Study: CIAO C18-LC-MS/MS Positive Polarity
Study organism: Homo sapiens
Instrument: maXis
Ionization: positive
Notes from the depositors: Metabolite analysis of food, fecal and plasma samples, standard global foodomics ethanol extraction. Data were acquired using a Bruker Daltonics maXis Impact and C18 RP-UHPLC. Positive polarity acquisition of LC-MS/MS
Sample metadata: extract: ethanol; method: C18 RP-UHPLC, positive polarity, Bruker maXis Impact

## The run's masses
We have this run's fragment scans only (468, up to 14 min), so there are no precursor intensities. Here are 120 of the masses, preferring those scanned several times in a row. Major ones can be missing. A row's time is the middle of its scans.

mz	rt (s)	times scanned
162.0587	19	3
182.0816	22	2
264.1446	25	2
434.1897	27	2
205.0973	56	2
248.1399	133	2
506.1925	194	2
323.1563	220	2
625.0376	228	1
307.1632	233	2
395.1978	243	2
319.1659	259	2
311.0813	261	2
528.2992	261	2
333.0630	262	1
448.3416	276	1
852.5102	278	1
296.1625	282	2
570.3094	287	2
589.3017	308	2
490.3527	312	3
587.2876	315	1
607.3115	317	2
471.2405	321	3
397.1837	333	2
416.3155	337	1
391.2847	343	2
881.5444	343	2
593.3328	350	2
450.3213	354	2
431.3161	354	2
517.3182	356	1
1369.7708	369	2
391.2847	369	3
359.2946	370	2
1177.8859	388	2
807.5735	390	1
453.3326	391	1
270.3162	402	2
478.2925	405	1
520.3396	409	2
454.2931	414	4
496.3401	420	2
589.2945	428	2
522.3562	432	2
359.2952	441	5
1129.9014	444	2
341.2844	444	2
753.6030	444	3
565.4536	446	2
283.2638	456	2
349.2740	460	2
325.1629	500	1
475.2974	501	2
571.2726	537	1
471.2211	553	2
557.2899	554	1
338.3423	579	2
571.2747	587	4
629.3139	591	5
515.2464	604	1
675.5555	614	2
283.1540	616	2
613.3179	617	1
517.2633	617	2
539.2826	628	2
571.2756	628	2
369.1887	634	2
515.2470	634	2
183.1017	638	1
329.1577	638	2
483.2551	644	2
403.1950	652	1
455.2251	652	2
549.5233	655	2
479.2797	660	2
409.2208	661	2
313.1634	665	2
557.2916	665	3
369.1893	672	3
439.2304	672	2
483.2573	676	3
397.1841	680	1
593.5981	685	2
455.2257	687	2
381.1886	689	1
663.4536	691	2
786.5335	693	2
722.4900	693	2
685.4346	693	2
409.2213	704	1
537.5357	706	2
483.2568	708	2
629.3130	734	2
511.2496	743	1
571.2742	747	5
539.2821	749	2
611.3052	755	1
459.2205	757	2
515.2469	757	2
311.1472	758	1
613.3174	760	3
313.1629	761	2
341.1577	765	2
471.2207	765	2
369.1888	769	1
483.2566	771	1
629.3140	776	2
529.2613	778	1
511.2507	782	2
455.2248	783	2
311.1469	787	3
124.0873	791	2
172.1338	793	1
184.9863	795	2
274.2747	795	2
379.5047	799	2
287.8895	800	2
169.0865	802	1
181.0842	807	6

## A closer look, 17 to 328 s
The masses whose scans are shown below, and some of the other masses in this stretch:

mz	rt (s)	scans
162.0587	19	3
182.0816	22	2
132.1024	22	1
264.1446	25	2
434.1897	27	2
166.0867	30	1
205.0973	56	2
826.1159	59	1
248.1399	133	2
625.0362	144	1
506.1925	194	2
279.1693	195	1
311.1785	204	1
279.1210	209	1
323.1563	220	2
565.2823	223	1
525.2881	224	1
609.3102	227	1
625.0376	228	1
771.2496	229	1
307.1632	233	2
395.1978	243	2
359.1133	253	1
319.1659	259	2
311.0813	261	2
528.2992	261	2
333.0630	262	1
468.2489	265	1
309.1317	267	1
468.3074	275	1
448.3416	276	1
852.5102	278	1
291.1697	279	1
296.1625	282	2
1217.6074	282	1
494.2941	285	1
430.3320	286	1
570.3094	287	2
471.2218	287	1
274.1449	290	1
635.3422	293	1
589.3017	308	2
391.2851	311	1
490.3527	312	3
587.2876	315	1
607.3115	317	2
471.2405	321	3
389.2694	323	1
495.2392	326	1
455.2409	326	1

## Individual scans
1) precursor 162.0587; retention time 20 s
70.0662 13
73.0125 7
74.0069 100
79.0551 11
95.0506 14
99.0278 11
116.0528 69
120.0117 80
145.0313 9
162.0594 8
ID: Fragments: 120.0117 C3H6NO2S+, 116.0528 C5H10NS+, 74.0069 C2H4NS+. C6H12NO2S+; most likely C6H11NO2S as [M+H]+. No structure assigned. Class: Carboxylic acids and derivatives.
Candidates for C6H11NO2S [M+H]+, with the chance of each:
37% S-allyl-L-cysteine, C=CCSCC(N)C(=O)O
63% something else

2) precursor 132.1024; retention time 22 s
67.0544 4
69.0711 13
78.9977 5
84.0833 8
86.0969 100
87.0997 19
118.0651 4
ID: Tentatively Leucine, CC(C)CC(N)C(=O)O or a related isomer (C6H13NO2, [M+H]+). Class: Carboxylic acids and derivatives. This scan alone may not settle the call.

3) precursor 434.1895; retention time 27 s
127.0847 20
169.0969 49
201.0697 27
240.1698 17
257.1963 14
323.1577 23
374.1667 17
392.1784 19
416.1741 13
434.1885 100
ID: C17H32N5O4S2+; most likely C17H31N5O4S2 as [M+H]+. No structure assigned. This scan alone may not settle the call.

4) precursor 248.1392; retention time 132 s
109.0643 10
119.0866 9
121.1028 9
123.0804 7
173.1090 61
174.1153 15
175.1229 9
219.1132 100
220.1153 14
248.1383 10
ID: Tentative composition C13H18N3O2+. Another ion of the same compound would help confirm this.

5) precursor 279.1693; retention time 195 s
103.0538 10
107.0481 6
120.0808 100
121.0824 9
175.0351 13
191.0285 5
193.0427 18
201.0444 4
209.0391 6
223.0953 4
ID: Tentatively 2-[[(2S)-2-amino-3-phenylpropanoyl]amino]hexanoic acid, CCCCC(NC(=O)C(N)Cc1ccccc1)C(=O)O or a related isomer (C15H22N2O3, [M+H]+). This scan alone may not settle the call.

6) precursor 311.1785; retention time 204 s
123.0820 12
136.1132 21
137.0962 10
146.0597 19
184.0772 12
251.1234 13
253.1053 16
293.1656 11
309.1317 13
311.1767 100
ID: Fragments with one fitting formula: 137.0962 C9H13O+.

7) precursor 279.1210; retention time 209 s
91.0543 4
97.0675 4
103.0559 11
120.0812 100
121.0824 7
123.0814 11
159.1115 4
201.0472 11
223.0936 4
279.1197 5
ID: Fragments with one fitting formula: 120.0812 C8H10N+.

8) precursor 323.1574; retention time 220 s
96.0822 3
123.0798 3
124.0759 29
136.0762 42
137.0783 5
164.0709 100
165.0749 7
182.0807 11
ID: Fragments with one fitting formula: 136.0762 C8H10NO+, 124.0759 C7H10NO+.

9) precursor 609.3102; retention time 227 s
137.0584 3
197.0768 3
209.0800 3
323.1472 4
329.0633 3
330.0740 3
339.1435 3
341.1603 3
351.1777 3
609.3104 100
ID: Tentative composition C26H50NaO14+. Another ion of the same compound would help confirm this.

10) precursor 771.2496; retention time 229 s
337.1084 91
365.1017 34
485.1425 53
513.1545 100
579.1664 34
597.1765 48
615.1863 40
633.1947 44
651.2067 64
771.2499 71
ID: Assigned ions: 513.1545 C30H25O8+, 337.1084 C20H17O5+. Tentatively Cc1cc(O)c(-c2cc(=O)c3c(C)cc(O)c(C4OC(CO)C(O)C(O)C4O)c3o2)c(CC(=O)c2c(C)cc(O)c(C3OC(CO)C(O)C(O)C3O)c2O)c1 (C38H42O17, [M+H]+).

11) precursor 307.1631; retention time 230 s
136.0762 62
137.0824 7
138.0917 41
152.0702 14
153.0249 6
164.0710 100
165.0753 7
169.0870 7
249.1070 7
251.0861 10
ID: Fragments with one fitting formula: 169.0870 C9H13O3+, 138.0917 C8H12NO+, 136.0762 C8H10NO+.

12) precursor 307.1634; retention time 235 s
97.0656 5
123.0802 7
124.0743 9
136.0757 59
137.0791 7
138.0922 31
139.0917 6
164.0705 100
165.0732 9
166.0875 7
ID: Fragments with one fitting formula: 138.0922 C8H12NO+, 97.0656 C6H9O+.

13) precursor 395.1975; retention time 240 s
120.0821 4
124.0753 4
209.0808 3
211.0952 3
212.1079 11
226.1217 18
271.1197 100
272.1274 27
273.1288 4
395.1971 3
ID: Tentative composition C23H27N2O4+. This scan alone may not settle the call.

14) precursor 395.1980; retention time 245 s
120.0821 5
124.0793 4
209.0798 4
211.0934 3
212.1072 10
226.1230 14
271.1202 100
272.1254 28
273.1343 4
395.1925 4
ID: Tentative composition C23H27N2O4+. This scan alone may not settle the call.

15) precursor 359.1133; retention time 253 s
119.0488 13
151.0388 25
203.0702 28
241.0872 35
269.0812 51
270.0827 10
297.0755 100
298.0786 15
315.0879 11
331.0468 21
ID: C19H19O7+; most likely C19H18O7 as [M+H]+. No structure assigned.

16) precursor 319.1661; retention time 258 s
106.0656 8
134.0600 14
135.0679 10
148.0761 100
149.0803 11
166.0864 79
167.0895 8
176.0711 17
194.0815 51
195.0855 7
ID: Assigned product ions: 194.0815 C10H12NO3+, 176.0711 C10H10NO2+, 166.0864 C9H12NO2+, 148.0761 C9H10NO+. C17H23N2O4+; most likely C17H22N2O4 as [M+H]+. No structure assigned.

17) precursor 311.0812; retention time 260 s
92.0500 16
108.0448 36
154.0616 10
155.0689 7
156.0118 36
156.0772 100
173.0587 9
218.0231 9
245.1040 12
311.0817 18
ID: Assigned product ions: 156.0772 C6H10N3O2+, 156.0118 C6H6NO2S+. [M+H]+ of C12H14N4O4S, probably Sulfadimethoxine, COc1cc(NS(=O)(=O)c2ccc(N)cc2)nc(OC)n1. Class: Benzene and substituted derivatives.
Candidates for C12H14N4O4S [M+H]+, with the chance of each:
79% Sulfadimethoxine, COc1cc(NS(=O)(=O)c2ccc(N)cc2)nc(OC)n1
9% sulphamoprine, COc1cc(OC)nc(NS(=O)(=O)c2ccc(N)cc2)n1
5% Sulfadoxine, COc1ncnc(NS(=O)(=O)c2ccc(N)cc2)c1OC
7% something else

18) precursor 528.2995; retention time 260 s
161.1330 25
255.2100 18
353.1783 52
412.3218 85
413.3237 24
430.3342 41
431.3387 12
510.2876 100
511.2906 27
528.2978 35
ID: C27H46NO7S+; most likely C27H45NO7S as [M+H]+. No structure assigned.

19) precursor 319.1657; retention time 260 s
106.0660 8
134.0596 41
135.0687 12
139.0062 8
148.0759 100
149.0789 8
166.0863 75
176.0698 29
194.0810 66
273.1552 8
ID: Fragments: 194.0810 C10H12NO3+, 166.0863 C9H12NO2+, 148.0759 C9H10NO+. C17H23N2O4+; most likely C17H22N2O4 as [M+H]+. No structure assigned.

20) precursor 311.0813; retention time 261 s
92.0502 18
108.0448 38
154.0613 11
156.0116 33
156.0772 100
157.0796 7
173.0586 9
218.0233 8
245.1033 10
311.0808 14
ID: Fragment formulas: 156.0772 C6H10N3O2+, 156.0116 C6H6NO2S+, 108.0448 C6H6NO+. [M+H]+ of C12H14N4O4S, probably Sulfadimethoxine, COc1cc(NS(=O)(=O)c2ccc(N)cc2)nc(OC)n1.
Candidates for C12H14N4O4S [M+H]+, with the chance of each:
79% Sulfadimethoxine, COc1cc(NS(=O)(=O)c2ccc(N)cc2)nc(OC)n1
9% sulphamoprine, COc1cc(OC)nc(NS(=O)(=O)c2ccc(N)cc2)n1
5% Sulfadoxine, COc1ncnc(NS(=O)(=O)c2ccc(N)cc2)c1OC
7% something else

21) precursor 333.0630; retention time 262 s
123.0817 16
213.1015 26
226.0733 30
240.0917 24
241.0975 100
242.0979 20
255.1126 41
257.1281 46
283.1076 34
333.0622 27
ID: Appears at about the same time as scan 17, and together they fit one molecule, C12H14N4O4S, as [M+H]+ there and [M+Na]+ here. So this ion is probably C12H14N4NaO4S+.

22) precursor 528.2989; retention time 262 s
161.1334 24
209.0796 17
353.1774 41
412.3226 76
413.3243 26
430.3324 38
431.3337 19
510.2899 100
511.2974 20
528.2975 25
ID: Ion formula C27H46NO7S+; adduct and structure open. This scan alone may not settle the call.

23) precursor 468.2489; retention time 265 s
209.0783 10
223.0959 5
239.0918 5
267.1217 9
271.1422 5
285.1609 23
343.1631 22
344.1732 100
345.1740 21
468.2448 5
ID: Tentative composition C26H34N3O5+. May be an in-source fragment.

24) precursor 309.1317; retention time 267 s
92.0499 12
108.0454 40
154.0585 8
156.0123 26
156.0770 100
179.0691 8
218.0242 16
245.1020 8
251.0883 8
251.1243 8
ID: Fragments with one fitting formula: 156.0770 C6H10N3O2+, 92.0499 C6H6N+.

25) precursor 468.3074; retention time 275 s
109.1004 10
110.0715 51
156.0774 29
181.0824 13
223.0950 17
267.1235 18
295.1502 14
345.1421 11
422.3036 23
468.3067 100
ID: Tentative composition C24H42N3O6+.

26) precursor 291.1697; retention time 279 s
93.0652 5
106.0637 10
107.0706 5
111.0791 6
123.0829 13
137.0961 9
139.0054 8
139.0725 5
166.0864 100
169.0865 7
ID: Formula candidates: C16H23N2O3+, score 0.14.

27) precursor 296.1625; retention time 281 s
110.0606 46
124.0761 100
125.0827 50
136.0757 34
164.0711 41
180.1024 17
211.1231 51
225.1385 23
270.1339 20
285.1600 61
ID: Fragments with one fitting formula: 125.0827 C5H9N4+, 124.0761 C7H10NO+, 110.0606 C6H8NO+.

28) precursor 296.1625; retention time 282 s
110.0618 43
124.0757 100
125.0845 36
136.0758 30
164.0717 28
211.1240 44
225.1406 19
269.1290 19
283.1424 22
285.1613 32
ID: Fragments with one fitting formula: 136.0758 C8H10NO+, 124.0757 C7H10NO+.

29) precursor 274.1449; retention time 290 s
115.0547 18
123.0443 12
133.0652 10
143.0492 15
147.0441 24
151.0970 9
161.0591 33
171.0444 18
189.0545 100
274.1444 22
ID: Peaks explained: 189.0545 C11H9O3+, 147.0441 C9H7O2+. Ion formula C16H20NO3+; adduct and structure open.

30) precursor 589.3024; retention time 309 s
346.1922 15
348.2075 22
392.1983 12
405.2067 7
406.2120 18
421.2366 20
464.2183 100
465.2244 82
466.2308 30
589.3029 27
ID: Fragment formulas: 464.2183 C26H30N3O5+, 392.1983 C23H26N3O3+, 348.2075 C22H26N3O+, 346.1922 C22H24N3O+. C33H41N4O6+; most likely C33H40N4O6 as [M+H]+. No structure assigned.
Candidates for C33H40N4O6 [M+H]+, with the chance of each:
13% CC=C1C(=CC2=NC(=Cc3[nH]c(CC4NC(=O)C(CC)=C4C)c(C)c3CCC(=O)O)C(CCC(=O)O)=C2C)NC(=O)C1C (in silico)
87% something else

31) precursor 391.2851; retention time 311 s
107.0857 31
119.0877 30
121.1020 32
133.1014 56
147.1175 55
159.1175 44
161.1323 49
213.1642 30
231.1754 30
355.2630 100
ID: Assigned ions: 355.2630 C24H35O2+, 161.1323 C12H17+, 147.1175 C11H15+, 133.1014 C10H13+. Ion formula C24H39O4+; adduct and structure open.

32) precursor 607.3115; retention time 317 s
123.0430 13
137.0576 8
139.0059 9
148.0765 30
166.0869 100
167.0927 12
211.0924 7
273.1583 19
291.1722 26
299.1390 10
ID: C33H43N4O7+; most likely C33H42N4O7 as [M+H]+. No structure assigned. This scan alone may not settle the call.

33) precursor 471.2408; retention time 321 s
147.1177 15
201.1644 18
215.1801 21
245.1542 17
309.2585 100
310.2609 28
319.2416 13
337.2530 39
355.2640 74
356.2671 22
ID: Peaks explained: 309.2585 C23H33+, 215.1801 C16H23+, 201.1644 C15H21+. C24H39O7S+; most likely C24H38O7S as [M+H]+. No structure assigned. Class: Steroids and steroid derivatives.
Candidates for C24H38O7S [M+H]+, with the chance of each:
13% CC(CCC(=O)O)C1CCC2C3CCC4CC(OS(=O)(=O)O)CCC4(C)C3CC(=O)C12C (in silico)
87% something else

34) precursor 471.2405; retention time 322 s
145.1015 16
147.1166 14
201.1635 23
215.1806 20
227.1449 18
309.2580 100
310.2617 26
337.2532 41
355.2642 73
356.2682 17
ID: Assigned product ions: 309.2580 C23H33+, 201.1635 C15H21+. C24H39O7S+; most likely C24H38O7S as [M+H]+. No structure assigned.

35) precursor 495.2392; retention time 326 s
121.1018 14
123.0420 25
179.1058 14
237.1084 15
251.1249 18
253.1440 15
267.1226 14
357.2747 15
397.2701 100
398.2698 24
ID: Tentative composition C24H40NaO7S+. Another ion of the same compound would help confirm this.

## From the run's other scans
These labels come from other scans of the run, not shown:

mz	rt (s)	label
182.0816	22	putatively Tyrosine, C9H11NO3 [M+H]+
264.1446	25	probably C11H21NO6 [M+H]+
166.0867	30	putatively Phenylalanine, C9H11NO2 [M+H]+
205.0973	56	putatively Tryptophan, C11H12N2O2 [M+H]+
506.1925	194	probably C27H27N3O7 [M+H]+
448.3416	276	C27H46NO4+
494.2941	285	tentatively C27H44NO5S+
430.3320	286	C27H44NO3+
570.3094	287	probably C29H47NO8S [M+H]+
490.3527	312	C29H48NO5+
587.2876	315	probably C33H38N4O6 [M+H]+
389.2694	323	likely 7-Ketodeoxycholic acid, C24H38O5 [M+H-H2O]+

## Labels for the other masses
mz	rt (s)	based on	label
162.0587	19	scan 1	probably C6H11NO2S [M+H]+
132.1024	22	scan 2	tentatively Leucine or an isomer, C6H13NO2 [M+H]+
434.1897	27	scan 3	probably C17H31N5O4S2 [M+H]+
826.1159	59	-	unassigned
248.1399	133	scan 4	tentatively C13H18N3O2+
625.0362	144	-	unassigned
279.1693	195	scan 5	tentatively 2-[[(2S)-2-amino-3-phenylpropanoyl]amino]hexanoic acid or an isomer, C15H22N2O3 [M+H]+
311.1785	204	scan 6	unassigned
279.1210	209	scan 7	unassigned
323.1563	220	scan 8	unassigned
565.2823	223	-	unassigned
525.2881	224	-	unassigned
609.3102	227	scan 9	tentatively C26H50NaO14+
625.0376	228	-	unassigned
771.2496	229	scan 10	tentatively Cc1cc(O)c(-c2cc(=O)c3c(C)cc(O)c(C4OC(CO)C(O)C(O)C4O)c3o2)c(CC(=O)c2c(C)cc(O)c(C3OC(CO)C(O)C(O)C3O)c2O)c1, C38H42O17 [M+H]+
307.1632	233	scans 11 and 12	unassigned
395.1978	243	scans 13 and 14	tentatively C23H27N2O4+
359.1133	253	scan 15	probably C19H18O7 [M+H]+
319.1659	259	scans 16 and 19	probably C17H22N2O4 [M+H]+
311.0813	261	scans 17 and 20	likely Sulfadimethoxine, C12H14N4O4S [M+H]+, often an added standard
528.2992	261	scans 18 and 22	probably C27H45NO7S [M+H]+
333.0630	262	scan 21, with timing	probably [M+Na]+ of the molecule that gives 311.0813 (likely Sulfadimethoxine), often an added standard
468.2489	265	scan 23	tentatively C26H34N3O5+
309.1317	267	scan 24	unassigned
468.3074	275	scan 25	tentatively C24H42N3O6+
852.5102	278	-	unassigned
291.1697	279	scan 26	unassigned
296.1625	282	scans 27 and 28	unassigned
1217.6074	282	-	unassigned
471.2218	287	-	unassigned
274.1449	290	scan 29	C16H20NO3+
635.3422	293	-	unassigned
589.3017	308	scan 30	probably C33H40N4O6 [M+H]+
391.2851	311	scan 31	C24H39O4+
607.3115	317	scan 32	probably C33H42N4O7 [M+H]+
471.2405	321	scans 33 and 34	probably C24H38O7S [M+H]+
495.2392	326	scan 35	tentatively C24H40NaO7S+
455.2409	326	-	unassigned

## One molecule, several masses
- At 261 s, 2 masses probably come from one molecule, likely Sulfadimethoxine (C12H14N4O4S), often an added standard: 311.0813 [M+H]+ and 333.0630 [M+Na]+.